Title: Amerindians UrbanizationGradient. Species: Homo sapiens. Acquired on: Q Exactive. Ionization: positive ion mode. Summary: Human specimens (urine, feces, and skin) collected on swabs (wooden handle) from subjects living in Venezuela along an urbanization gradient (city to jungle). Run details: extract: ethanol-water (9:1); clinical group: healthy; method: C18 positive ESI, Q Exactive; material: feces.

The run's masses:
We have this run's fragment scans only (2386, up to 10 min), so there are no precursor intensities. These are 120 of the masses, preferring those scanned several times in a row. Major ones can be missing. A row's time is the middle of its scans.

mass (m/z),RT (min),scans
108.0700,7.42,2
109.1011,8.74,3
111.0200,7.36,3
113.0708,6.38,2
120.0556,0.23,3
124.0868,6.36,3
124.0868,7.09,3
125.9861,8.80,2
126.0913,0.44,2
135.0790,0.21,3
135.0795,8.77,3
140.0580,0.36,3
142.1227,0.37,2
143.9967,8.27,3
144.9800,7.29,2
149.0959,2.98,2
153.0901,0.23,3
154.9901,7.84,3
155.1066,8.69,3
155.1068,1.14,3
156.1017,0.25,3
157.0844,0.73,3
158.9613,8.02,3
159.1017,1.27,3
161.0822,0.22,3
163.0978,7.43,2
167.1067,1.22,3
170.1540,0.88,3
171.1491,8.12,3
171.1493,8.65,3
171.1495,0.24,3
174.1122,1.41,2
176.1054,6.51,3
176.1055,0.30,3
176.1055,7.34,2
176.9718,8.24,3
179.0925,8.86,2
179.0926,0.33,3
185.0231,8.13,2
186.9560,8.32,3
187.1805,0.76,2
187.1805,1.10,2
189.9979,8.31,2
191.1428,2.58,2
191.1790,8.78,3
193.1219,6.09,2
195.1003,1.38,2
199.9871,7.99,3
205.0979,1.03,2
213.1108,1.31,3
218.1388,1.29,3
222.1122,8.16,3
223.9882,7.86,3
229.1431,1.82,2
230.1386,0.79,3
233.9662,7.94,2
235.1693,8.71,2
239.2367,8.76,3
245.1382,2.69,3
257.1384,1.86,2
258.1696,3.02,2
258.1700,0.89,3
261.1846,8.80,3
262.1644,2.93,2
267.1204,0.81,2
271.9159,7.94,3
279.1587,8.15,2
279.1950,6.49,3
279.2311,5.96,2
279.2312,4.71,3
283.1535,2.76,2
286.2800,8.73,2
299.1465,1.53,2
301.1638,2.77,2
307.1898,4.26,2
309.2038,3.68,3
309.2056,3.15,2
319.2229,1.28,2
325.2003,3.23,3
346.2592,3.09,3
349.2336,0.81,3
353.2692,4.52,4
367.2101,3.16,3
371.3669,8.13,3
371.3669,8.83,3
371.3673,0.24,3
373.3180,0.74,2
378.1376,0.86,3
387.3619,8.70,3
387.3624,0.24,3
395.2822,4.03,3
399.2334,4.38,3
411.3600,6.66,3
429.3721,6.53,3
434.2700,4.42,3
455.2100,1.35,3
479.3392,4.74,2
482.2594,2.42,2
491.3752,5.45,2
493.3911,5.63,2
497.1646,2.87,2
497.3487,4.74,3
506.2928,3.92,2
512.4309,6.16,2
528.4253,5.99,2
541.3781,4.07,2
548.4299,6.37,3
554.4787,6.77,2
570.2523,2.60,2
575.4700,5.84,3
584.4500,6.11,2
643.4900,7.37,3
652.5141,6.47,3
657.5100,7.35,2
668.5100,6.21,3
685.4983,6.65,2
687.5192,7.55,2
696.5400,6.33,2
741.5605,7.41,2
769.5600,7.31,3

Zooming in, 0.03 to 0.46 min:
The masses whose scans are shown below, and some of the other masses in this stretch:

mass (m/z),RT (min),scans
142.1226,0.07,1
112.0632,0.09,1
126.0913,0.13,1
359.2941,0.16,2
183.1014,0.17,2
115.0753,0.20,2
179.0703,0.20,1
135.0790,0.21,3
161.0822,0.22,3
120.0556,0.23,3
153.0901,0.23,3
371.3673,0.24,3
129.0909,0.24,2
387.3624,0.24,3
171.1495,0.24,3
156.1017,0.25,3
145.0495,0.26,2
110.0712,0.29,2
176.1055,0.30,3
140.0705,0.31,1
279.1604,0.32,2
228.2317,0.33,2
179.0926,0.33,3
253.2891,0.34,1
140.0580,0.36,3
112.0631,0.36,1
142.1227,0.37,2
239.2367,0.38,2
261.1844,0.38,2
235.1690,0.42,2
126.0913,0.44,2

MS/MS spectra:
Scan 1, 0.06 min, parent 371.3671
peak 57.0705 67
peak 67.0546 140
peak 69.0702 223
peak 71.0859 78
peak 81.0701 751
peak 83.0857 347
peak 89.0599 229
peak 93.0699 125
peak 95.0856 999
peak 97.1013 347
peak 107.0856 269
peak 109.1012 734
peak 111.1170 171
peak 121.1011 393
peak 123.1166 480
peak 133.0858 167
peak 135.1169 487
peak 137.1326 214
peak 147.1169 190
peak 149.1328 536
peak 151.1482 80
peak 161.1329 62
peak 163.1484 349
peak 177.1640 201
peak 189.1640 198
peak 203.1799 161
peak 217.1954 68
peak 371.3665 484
The ion is C27H47+.
Annotated peaks: m/z 57.0705 C4H9+; m/z 67.0546 C5H7+; m/z 69.0702 C5H9+; m/z 71.0859 C5H11+; m/z 81.0701 C6H9+; m/z 83.0857 C6H11+; m/z 93.0699 C7H9+; m/z 95.0856 C7H11+; m/z 97.1013 C7H13+; m/z 107.0856 C8H11+; m/z 109.1012 C8H13+; m/z 111.1170 C8H15+; m/z 123.1166 C9H15+; m/z 137.1326 C10H17+; m/z 149.1328 C11H17+; m/z 151.1482 C11H19+; m/z 161.1329 C12H17+; m/z 163.1484 C12H19+; m/z 177.1640 C13H21+; m/z 189.1640 C14H21+; m/z 203.1799 C15H23+; m/z 217.1954 C16H25+; m/z 371.3665 C27H47+ precursor

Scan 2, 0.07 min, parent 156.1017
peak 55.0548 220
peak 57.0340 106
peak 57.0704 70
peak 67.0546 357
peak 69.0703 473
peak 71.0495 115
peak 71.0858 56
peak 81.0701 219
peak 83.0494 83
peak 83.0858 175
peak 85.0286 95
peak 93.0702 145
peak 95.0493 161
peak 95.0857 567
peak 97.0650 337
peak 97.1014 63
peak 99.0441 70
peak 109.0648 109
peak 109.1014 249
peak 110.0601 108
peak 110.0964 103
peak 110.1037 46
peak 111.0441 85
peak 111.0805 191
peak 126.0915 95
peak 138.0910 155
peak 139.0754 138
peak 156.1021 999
The ion is C8H14NO2+.
Annotated peaks: m/z 55.0548 C4H7+; m/z 57.0340 C3H5O+ (loss of C5H9NO); m/z 57.0704 C4H9+ (loss of C4H5NO2); m/z 67.0546 C5H7+ (loss of C3H7NO2); m/z 69.0703 C5H9+ (loss of C3H5NO2); m/z 71.0495 C4H7O+ (loss of C4H7NO); m/z 71.0858 C5H11+ (loss of C3H3NO2); m/z 81.0701 C6H9+ (loss of C2H5NO2); m/z 83.0494 C5H7O+ (loss of C3H7NO); m/z 83.0858 C6H11+ (loss of C2H3NO2); m/z 85.0286 C4H5O2+ (loss of C4H9N); m/z 93.0702 C7H9+ (loss of CH5NO2); m/z 95.0493 C6H7O+ (loss of C2H7NO); m/z 95.0857 C7H11+ (loss of CH3NO2); m/z 97.0650 C6H9O+ (loss of C2H5NO); m/z 97.1014 C7H13+ (loss of CHNO2); m/z 99.0441 C5H7O2+ (loss of C3H7N); m/z 109.0648 C7H9O+ (loss of CH5NO); m/z 110.0601 C6H8NO+ (loss of C2H6O); m/z 110.0964 C7H12N+ (loss of CH2O2); m/z 111.0441 C6H7O2+ (loss of C2H7N); m/z 111.0805 C7H11O+ (loss of CH3NO); m/z 126.0915 C7H12NO+ (loss of CH2O); m/z 138.0910 C8H12NO+ (loss of H2O); m/z 139.0754 C8H11O2+ (loss of NH3); m/z 156.1021 C8H14NO2+ precursor

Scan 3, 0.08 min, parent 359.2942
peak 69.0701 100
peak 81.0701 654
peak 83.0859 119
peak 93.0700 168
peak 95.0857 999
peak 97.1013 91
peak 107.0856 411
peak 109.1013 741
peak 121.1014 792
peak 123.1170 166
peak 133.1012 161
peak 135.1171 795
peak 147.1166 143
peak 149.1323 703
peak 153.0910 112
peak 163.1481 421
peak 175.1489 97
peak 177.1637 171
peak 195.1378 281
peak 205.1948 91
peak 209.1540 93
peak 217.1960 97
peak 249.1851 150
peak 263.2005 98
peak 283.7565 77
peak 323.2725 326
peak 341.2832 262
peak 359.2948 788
Neutral formula C24H40O3 ([M+H-H2O]+); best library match Lithocholic acid, SMILES CC(CCC(=O)O)C1CCC2C3CCC4CC(O)CCC4(C)C3CCC12C.
Annotated peaks: m/z 69.0701 C5H9+; m/z 81.0701 C6H9+; m/z 83.0859 C6H11+; m/z 93.0700 C7H9+; m/z 95.0857 C7H11+; m/z 97.1013 C7H13+; m/z 107.0856 C8H11+; m/z 109.1013 C8H13+; m/z 123.1170 C9H15+; m/z 149.1323 C11H17+; m/z 153.0910 C9H13O2+; m/z 163.1481 C12H19+; m/z 175.1489 C13H19+; m/z 177.1637 C13H21+; m/z 195.1378 C12H19O2+; m/z 205.1948 C15H25+; m/z 209.1540 C13H21O2+; m/z 217.1960 C16H25+; m/z 249.1851 C16H25O2+; m/z 263.2005 C17H27O2+ (loss of C7H12); m/z 323.2725 C24H35+ (loss of 2 H2O); m/z 341.2832 C24H37O+ (loss of H2O); m/z 359.2948 C24H39O2+ precursor

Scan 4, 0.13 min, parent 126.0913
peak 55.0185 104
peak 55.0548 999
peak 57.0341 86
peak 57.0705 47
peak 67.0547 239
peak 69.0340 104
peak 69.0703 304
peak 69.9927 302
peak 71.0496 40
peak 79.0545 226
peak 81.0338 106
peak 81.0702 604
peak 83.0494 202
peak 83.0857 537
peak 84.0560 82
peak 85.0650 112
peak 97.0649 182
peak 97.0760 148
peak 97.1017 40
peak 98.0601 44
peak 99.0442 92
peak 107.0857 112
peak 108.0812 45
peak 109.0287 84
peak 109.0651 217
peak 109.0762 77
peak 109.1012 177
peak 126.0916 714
The ion is C7H12NO+.
Annotated peaks: m/z 55.0185 C3H3O+ (loss of C4H9N); m/z 55.0548 C4H7+ (loss of C3H5NO); m/z 57.0341 C3H5O+ (loss of C4H7N); m/z 57.0705 C4H9+ (loss of C3H3NO); m/z 67.0547 C5H7+ (loss of C2H5NO); m/z 69.0340 C4H5O+ (loss of C3H7N); m/z 69.0703 C5H9+ (loss of C2H3NO); m/z 79.0545 C6H7+ (loss of CH5NO); m/z 81.0338 C5H5O+ (loss of C2H7N); m/z 81.0702 C6H9+ (loss of CH3NO); m/z 83.0494 C5H7O+ (loss of C2H5N); m/z 83.0857 C6H11+ (loss of HNCO); m/z 85.0650 C5H9O+ (loss of C2H3N); m/z 97.0649 C6H9O+ (loss of CH3N); m/z 98.0601 C5H8NO+ (loss of C2H4); m/z 108.0812 C7H10N+ (loss of H2O); m/z 109.0651 C7H9O+ (loss of NH3); m/z 126.0916 C7H12NO+ precursor

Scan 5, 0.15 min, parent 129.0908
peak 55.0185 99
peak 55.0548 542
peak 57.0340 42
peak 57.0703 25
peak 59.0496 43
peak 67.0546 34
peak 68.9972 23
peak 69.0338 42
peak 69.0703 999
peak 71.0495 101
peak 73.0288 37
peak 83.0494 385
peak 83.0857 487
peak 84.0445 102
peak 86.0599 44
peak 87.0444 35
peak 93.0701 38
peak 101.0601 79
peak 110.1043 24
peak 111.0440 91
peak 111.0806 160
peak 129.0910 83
C7H13O2+; most likely C7H12O2 as [M+H]+. No structure assigned.
Annotated peaks: m/z 55.0185 C3H3O+ (loss of C4H10O); m/z 55.0548 C4H7+ (loss of C3H6O2); m/z 57.0340 C3H5O+ (loss of C4H8O); m/z 59.0496 C3H7O+ (loss of C4H6O); m/z 69.0338 C4H5O+ (loss of C3H8O); m/z 69.0703 C5H9+ (loss of C2H4O2); m/z 71.0495 C4H7O+ (loss of C3H6O); m/z 83.0494 C5H7O+ (loss of C2H6O); m/z 83.0857 C6H11+ (loss of CH2O2); m/z 101.0601 C5H9O2+ (loss of C2H4); m/z 111.0806 C7H11O+ (loss of H2O); m/z 129.0910 C7H13O2+ precursor

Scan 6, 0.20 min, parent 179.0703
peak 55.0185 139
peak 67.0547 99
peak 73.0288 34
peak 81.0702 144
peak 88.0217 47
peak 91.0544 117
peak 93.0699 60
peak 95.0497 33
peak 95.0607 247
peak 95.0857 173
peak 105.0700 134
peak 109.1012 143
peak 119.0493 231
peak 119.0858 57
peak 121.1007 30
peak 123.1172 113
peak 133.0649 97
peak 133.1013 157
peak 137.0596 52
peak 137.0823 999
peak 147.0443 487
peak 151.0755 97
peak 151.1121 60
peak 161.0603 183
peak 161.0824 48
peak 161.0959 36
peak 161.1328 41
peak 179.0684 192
The ion is C10H11O3+.

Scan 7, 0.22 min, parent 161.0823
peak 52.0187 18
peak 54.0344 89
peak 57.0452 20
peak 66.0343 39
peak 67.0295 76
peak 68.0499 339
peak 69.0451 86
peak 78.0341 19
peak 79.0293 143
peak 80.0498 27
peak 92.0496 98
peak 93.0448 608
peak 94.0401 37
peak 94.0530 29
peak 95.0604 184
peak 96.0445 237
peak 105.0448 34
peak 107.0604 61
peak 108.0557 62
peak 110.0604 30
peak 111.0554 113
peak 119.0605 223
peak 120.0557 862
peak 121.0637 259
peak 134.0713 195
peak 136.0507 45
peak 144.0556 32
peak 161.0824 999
The ion is C8H9N4+.
Annotated peaks: m/z 54.0344 C3H4N+; m/z 66.0343 C4H4N+ (loss of C4H5N3); m/z 67.0295 C3H3N2+ (loss of C5H6N2); m/z 68.0499 C4H6N+ (loss of C4H3N3); m/z 69.0451 C3H5N2+ (loss of C5H4N2); m/z 79.0293 C4H3N2+ (loss of C4H6N2); m/z 92.0496 C6H6N+ (loss of C2H3N3); m/z 93.0448 C5H5N2+ (loss of C3H4N2); m/z 94.0401 C4H4N3+ (loss of C4H5N); m/z 95.0604 C5H7N2+ (loss of C3H2N2); m/z 107.0604 C6H7N2+ (loss of C2H2N2); m/z 108.0557 C5H6N3+ (loss of C3H3N); m/z 119.0605 C7H7N2+ (loss of CH2N2); m/z 120.0557 C6H6N3+ (loss of C2H3N); m/z 121.0637 C6H7N3+•; m/z 134.0713 C7H8N3+ (loss of HCN); m/z 161.0824 C8H9N4+ precursor

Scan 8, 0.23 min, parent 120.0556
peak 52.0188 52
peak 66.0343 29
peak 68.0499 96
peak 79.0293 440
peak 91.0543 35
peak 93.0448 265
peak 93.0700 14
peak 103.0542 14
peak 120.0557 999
The ion is C6H6N3+.
Annotated peaks: m/z 52.0188 C3H2N+ (loss of C3H4N2); m/z 66.0343 C4H4N+ (loss of C2H2N2); m/z 79.0293 C4H3N2+ (loss of C2H3N); m/z 93.0448 C5H5N2+ (loss of HCN); m/z 120.0557 C6H6N3+ precursor

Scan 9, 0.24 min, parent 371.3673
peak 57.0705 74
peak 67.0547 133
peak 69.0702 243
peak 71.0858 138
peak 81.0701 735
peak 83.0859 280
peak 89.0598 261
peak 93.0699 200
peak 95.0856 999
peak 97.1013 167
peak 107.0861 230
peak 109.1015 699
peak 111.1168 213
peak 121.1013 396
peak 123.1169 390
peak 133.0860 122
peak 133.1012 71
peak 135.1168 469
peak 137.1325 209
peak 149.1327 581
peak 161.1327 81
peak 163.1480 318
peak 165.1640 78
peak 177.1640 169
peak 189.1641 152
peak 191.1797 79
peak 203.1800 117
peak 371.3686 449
The ion is C27H47+.
Annotated peaks: m/z 57.0705 C4H9+; m/z 67.0547 C5H7+; m/z 69.0702 C5H9+; m/z 71.0858 C5H11+; m/z 81.0701 C6H9+; m/z 83.0859 C6H11+; m/z 93.0699 C7H9+; m/z 95.0856 C7H11+; m/z 97.1013 C7H13+; m/z 107.0861 C8H11+; m/z 109.1015 C8H13+; m/z 111.1168 C8H15+; m/z 123.1169 C9H15+; m/z 137.1325 C10H17+; m/z 149.1327 C11H17+; m/z 161.1327 C12H17+; m/z 163.1480 C12H19+; m/z 165.1640 C12H21+; m/z 177.1640 C13H21+; m/z 189.1641 C14H21+; m/z 191.1797 C14H23+; m/z 203.1800 C15H23+; m/z 371.3686 C27H47+ precursor

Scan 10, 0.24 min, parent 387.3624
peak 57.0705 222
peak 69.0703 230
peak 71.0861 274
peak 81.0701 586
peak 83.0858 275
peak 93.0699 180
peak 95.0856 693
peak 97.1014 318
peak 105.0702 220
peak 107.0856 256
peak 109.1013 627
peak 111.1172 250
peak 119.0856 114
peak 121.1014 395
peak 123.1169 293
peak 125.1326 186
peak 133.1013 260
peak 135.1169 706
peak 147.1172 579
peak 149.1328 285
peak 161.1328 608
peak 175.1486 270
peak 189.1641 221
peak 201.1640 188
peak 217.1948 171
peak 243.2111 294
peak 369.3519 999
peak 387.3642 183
C27H47O+; most likely C27H46O as [M+H]+. No structure assigned.
Structure candidates for C27H46O [M+H]+, most likely first: Cholestan-3-One, CC(C)CCCC(C)C1CCC2C3CCC4CC(=O)CCC4(C)C3CCC12C 0.17; CC(C)CCCC(C)C1CCC2C3CCC4CC(O)CCC45CC35CCC12C 0.05; not listed 0.78
Annotated peaks: m/z 57.0705 C4H9+; m/z 69.0703 C5H9+; m/z 71.0861 C5H11+; m/z 81.0701 C6H9+; m/z 83.0858 C6H11+; m/z 93.0699 C7H9+; m/z 95.0856 C7H11+; m/z 97.1014 C7H13+; m/z 105.0702 C8H9+; m/z 107.0856 C8H11+; m/z 109.1013 C8H13+; m/z 111.1172 C8H15+; m/z 119.0856 C9H11+; m/z 123.1169 C9H15+; m/z 125.1326 C9H17+; m/z 149.1328 C11H17+; m/z 161.1328 C12H17+; m/z 175.1486 C13H19+; m/z 189.1641 C14H21+; m/z 201.1640 C15H21+; m/z 217.1948 C16H25+; m/z 243.2111 C18H27+; m/z 369.3519 C27H45+ (loss of H2O); m/z 387.3642 C27H47O+ precursor

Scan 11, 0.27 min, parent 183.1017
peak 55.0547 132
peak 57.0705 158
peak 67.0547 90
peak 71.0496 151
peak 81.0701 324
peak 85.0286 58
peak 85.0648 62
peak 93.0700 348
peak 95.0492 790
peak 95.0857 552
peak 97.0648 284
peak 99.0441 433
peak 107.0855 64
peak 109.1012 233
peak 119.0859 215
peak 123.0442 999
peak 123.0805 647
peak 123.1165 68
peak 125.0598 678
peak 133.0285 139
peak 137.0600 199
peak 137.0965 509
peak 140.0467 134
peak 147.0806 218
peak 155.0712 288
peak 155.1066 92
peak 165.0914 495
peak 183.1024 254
The ion is C10H15O3+.
Annotated peaks: m/z 55.0547 C4H7+; m/z 57.0705 C4H9+; m/z 67.0547 C5H7+; m/z 71.0496 C4H7O+; m/z 81.0701 C6H9+; m/z 85.0286 C4H5O2+ (loss of C6H10O); m/z 85.0648 C5H9O+ (loss of C5H6O2); m/z 93.0700 C7H9+ (loss of C3H6O3); m/z 95.0492 C6H7O+ (loss of C4H8O2); m/z 95.0857 C7H11+ (loss of C3H4O3); m/z 97.0648 C6H9O+ (loss of C4H6O2); m/z 99.0441 C5H7O2+ (loss of C5H8O); m/z 107.0855 C8H11+ (loss of C2H4O3); m/z 109.1012 C8H13+ (loss of C2H2O3); m/z 119.0859 C9H11+ (loss of CH2O2 + H2O); m/z 123.0442 C7H7O2+ (loss of C3H8O); m/z 125.0598 C7H9O2+ (loss of C3H6O); m/z 137.0600 C8H9O2+ (loss of C2H6O); m/z 137.0965 C9H13O+ (loss of CH2O2); m/z 140.0467 C7H8O3+•; m/z 147.0806 C10H11O+ (loss of 2 H2O); m/z 155.0712 C8H11O3+ (loss of C2H4); m/z 155.1066 C9H15O2+ (loss of CO); m/z 165.0914 C10H13O2+ (loss of H2O); m/z 183.1024 C10H15O3+ precursor

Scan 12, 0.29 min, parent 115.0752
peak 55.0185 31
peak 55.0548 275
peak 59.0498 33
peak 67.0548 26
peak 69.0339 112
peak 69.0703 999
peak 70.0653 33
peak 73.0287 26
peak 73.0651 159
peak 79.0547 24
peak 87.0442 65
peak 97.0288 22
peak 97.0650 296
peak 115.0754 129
C6H11O2+; most likely C6H10O2 as [M+H]+. No structure assigned. Likely class: Lactones.
Annotated peaks: m/z 55.0548 C4H7+ (loss of C2H4O2); m/z 69.0339 C4H5O+ (loss of C2H6O); m/z 69.0703 C5H9+ (loss of CH2O2); m/z 73.0651 C4H9O+ (loss of C2H2O); m/z 87.0442 C4H7O2+ (loss of C2H4); m/z 97.0650 C6H9O+ (loss of H2O); m/z 115.0754 C6H11O2+ precursor

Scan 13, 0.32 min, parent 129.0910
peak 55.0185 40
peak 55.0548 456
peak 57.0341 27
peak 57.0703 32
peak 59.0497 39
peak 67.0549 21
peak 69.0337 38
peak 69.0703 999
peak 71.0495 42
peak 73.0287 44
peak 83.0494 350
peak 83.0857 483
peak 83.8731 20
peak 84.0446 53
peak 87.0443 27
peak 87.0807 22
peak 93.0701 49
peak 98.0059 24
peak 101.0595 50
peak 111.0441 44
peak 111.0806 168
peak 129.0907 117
C7H13O2+; most likely C7H12O2 as [M+H]+. No structure assigned.
Annotated peaks: m/z 55.0185 C3H3O+ (loss of C4H10O); m/z 55.0548 C4H7+ (loss of C3H6O2); m/z 69.0703 C5H9+ (loss of C2H4O2); m/z 71.0495 C4H7O+ (loss of C3H6O); m/z 73.0287 C3H5O2+ (loss of C4H8); m/z 83.0494 C5H7O+ (loss of C2H6O); m/z 83.0857 C6H11+ (loss of CH2O2); m/z 93.0701 C7H9+ (loss of 2 H2O); m/z 101.0595 C5H9O2+ (loss of C2H4); m/z 111.0806 C7H11O+ (loss of H2O); m/z 129.0907 C7H13O2+ precursor

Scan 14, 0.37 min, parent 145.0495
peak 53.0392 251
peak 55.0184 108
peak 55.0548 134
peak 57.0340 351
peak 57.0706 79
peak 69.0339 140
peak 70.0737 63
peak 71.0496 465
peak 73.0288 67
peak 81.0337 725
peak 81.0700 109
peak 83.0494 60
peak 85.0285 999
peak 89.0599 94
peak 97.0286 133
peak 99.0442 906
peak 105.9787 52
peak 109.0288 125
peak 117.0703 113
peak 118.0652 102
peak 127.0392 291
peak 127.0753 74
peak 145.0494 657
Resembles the [M+H-H2O]+ spectrum of Monomethyl glutaric acid (COC(=O)CCCC(=O)O, m/z 129.0546); the precursor differs by +O. Ion formula C6H9O4+. The scaffold is a hypothesis.
Annotated peaks: m/z 53.0392 C4H5+ (loss of C2H4O4); m/z 55.0184 C3H3O+ (loss of C3H6O3); m/z 55.0548 C4H7+ (loss of C2H2O4); m/z 57.0340 C3H5O+ (loss of C3H4O3); m/z 69.0339 C4H5O+ (loss of C2H4O3); m/z 71.0496 C4H7O+ (loss of C2H2O3); m/z 73.0288 C3H5O2+ (loss of C3H4O2); m/z 81.0337 C5H5O+ (loss of CH2O2 + H2O); m/z 83.0494 C5H7O+ (loss of CH2O3); m/z 85.0285 C4H5O2+ (loss of C2H4O2); m/z 97.0286 C5H5O2+ (loss of CH4O2); m/z 99.0442 C5H7O2+ (loss of CH2O2); m/z 127.0392 C6H7O3+ (loss of H2O); m/z 145.0494 C6H9O4+ precursor

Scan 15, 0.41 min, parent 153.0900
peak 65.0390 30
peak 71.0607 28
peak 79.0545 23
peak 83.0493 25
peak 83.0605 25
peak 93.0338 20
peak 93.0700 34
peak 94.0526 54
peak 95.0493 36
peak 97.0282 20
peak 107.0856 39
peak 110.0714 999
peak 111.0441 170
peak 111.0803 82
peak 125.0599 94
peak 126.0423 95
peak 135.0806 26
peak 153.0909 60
C9H13O2+; most likely C9H12O2 as [M+H]+. No structure assigned.

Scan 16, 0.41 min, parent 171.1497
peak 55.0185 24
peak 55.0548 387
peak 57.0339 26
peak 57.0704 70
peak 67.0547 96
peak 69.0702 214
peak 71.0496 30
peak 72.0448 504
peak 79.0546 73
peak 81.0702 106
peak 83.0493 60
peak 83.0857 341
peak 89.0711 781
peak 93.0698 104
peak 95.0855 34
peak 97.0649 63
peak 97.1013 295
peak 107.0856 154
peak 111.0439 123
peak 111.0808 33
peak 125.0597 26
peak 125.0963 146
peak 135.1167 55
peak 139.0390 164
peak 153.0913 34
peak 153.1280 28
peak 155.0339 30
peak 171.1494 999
Likely 3-Cyclohexyl-1,1-dimethylurea, CN(C)C(=O)NC1CCCCC1 (C9H18N2O, [M+H]+).
Structure candidates for C9H18N2O [M+H]+, most likely first: 3-Cyclohexyl-1,1-dimethylurea, CN(C)C(=O)NC1CCCCC1 0.79; N,N,4,4,6-pentamethyl-5,6-dihydro-1,3-oxazin-2-amine, CC1CC(C)(C)N=C(N(C)C)O1 0.04; not listed 0.17
Annotated peaks: m/z 55.0548 C4H7+; m/z 57.0704 C4H9+; m/z 67.0547 C5H7+; m/z 69.0702 C5H9+; m/z 72.0448 C3H6NO+ (loss of C6H13N); m/z 79.0546 C6H7+; m/z 81.0702 C6H9+ (loss of C3H10N2O); m/z 83.0493 C5H7O+ (loss of C4H12N2); m/z 83.0857 C6H11+ (loss of C3H8N2O); m/z 89.0711 C3H9N2O+ (loss of C6H10); m/z 93.0698 C7H9+; m/z 95.0855 C7H11+ (loss of C2H8N2O); m/z 97.0649 C6H9O+ (loss of C3H10N2); m/z 97.1013 C7H13+ (loss of C2H6N2O); m/z 107.0856 C8H11+; m/z 111.0808 C7H11O+ (loss of C2H8N2); m/z 171.1494 C9H19N2O+ precursor

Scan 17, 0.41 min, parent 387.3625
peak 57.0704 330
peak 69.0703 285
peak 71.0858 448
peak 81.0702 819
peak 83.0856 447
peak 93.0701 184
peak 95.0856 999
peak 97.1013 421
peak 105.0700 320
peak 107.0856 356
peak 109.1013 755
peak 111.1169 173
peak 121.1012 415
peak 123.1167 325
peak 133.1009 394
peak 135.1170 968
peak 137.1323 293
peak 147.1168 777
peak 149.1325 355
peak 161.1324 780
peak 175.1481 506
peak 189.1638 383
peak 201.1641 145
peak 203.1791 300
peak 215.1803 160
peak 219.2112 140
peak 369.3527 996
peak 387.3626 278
C27H47O+; most likely C27H46O as [M+H]+. No structure assigned. Likely class: Steroids and steroid derivatives.
Structure candidates for C27H46O [M+H]+, most likely first: Cholestan-3-One, CC(C)CCCC(C)C1CCC2C3CCC4CC(=O)CCC4(C)C3CCC12C 0.17; CC(C)CCCC(C)C1CCC2C3CCC4CC(O)CCC45CC35CCC12C 0.05; not listed 0.78
Annotated peaks: m/z 57.0704 C4H9+; m/z 69.0703 C5H9+; m/z 71.0858 C5H11+; m/z 81.0702 C6H9+; m/z 83.0856 C6H11+; m/z 93.0701 C7H9+; m/z 95.0856 C7H11+; m/z 97.1013 C7H13+; m/z 105.0700 C8H9+; m/z 107.0856 C8H11+; m/z 109.1013 C8H13+; m/z 111.1169 C8H15+; m/z 123.1167 C9H15+; m/z 137.1323 C10H17+; m/z 149.1325 C11H17+; m/z 161.1324 C12H17+; m/z 175.1481 C13H19+; m/z 189.1638 C14H21+; m/z 201.1641 C15H21+; m/z 203.1791 C15H23+; m/z 215.1803 C16H23+; m/z 219.2112 C16H27+; m/z 369.3527 C27H45+ (loss of H2O); m/z 387.3626 C27H47O+ precursor

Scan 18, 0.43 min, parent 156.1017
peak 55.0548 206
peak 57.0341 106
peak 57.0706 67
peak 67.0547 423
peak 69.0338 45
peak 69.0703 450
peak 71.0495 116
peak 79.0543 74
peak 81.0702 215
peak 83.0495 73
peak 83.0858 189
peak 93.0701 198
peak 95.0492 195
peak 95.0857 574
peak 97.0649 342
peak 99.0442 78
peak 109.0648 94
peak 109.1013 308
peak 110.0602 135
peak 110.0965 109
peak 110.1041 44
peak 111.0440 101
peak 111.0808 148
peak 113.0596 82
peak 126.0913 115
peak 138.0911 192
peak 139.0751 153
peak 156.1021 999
The ion is C8H14NO2+.
Annotated peaks: m/z 55.0548 C4H7+; m/z 57.0341 C3H5O+ (loss of C5H9NO); m/z 57.0706 C4H9+ (loss of C4H5NO2); m/z 67.0547 C5H7+ (loss of C3H7NO2); m/z 69.0338 C4H5O+ (loss of C4H9NO); m/z 69.0703 C5H9+ (loss of C3H5NO2); m/z 71.0495 C4H7O+ (loss of C4H7NO); m/z 79.0543 C6H7+ (loss of C2H7NO2); m/z 81.0702 C6H9+ (loss of C2H5NO2); m/z 83.0495 C5H7O+ (loss of C3H7NO); m/z 83.0858 C6H11+ (loss of C2H3NO2); m/z 93.0701 C7H9+ (loss of CH5NO2); m/z 95.0492 C6H7O+ (loss of C2H7NO); m/z 95.0857 C7H11+ (loss of CH3NO2); m/z 97.0649 C6H9O+ (loss of C2H5NO); m/z 99.0442 C5H7O2+ (loss of C3H7N); m/z 109.0648 C7H9O+ (loss of CH5NO); m/z 110.0602 C6H8NO+ (loss of C2H6O); m/z 110.0965 C7H12N+ (loss of CH2O2); m/z 111.0440 C6H7O2+ (loss of C2H7N); m/z 111.0808 C7H11O+ (loss of CH3NO); m/z 113.0596 C6H9O2+ (loss of C2H5N); m/z 126.0913 C7H12NO+ (loss of CH2O); m/z 138.0911 C8H12NO+ (loss of H2O); m/z 139.0751 C8H11O2+ (loss of NH3); m/z 156.1021 C8H14NO2+ precursor

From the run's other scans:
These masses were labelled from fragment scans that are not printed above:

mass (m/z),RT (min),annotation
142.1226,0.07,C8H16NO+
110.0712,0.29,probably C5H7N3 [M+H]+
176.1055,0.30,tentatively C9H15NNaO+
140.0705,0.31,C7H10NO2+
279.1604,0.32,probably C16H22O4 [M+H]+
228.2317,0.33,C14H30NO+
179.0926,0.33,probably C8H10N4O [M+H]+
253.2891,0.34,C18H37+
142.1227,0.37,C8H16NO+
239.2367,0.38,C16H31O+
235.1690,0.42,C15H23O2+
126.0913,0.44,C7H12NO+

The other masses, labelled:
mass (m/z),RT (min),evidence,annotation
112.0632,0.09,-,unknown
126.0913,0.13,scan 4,C7H12NO+
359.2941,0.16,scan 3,"putatively Lithocholic acid, C24H40O3 [M+H-H2O]+"
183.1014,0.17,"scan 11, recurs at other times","C10H15O3+ (perhaps background, or a peak's tail)"
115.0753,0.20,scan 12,probably C6H10O2 [M+H]+
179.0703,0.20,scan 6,probably C10H11O3+
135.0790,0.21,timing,probably [M+H-H2O]+ of the molecule that gives 153.0901 (C9H12O2)
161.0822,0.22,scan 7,C8H9N4+
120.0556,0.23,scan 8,C6H6N3+
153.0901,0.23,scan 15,probably C9H12O2 [M+H]+
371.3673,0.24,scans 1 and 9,C27H47+
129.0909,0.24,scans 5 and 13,probably C7H12O2 [M+H]+
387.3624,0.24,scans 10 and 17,probably C27H46O [M+H]+
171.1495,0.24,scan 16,"likely 3-Cyclohexyl-1,1-dimethylurea, C9H18N2O [M+H]+"
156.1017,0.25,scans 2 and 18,C8H14NO2+
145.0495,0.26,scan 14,C6H9O4+
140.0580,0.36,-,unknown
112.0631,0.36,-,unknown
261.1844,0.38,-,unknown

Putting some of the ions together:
- At 0.23 min, 2 masses probably come from one molecule, C9H12O2: 153.0901 [M+H]+ and 135.0790 [M+H-H2O]+.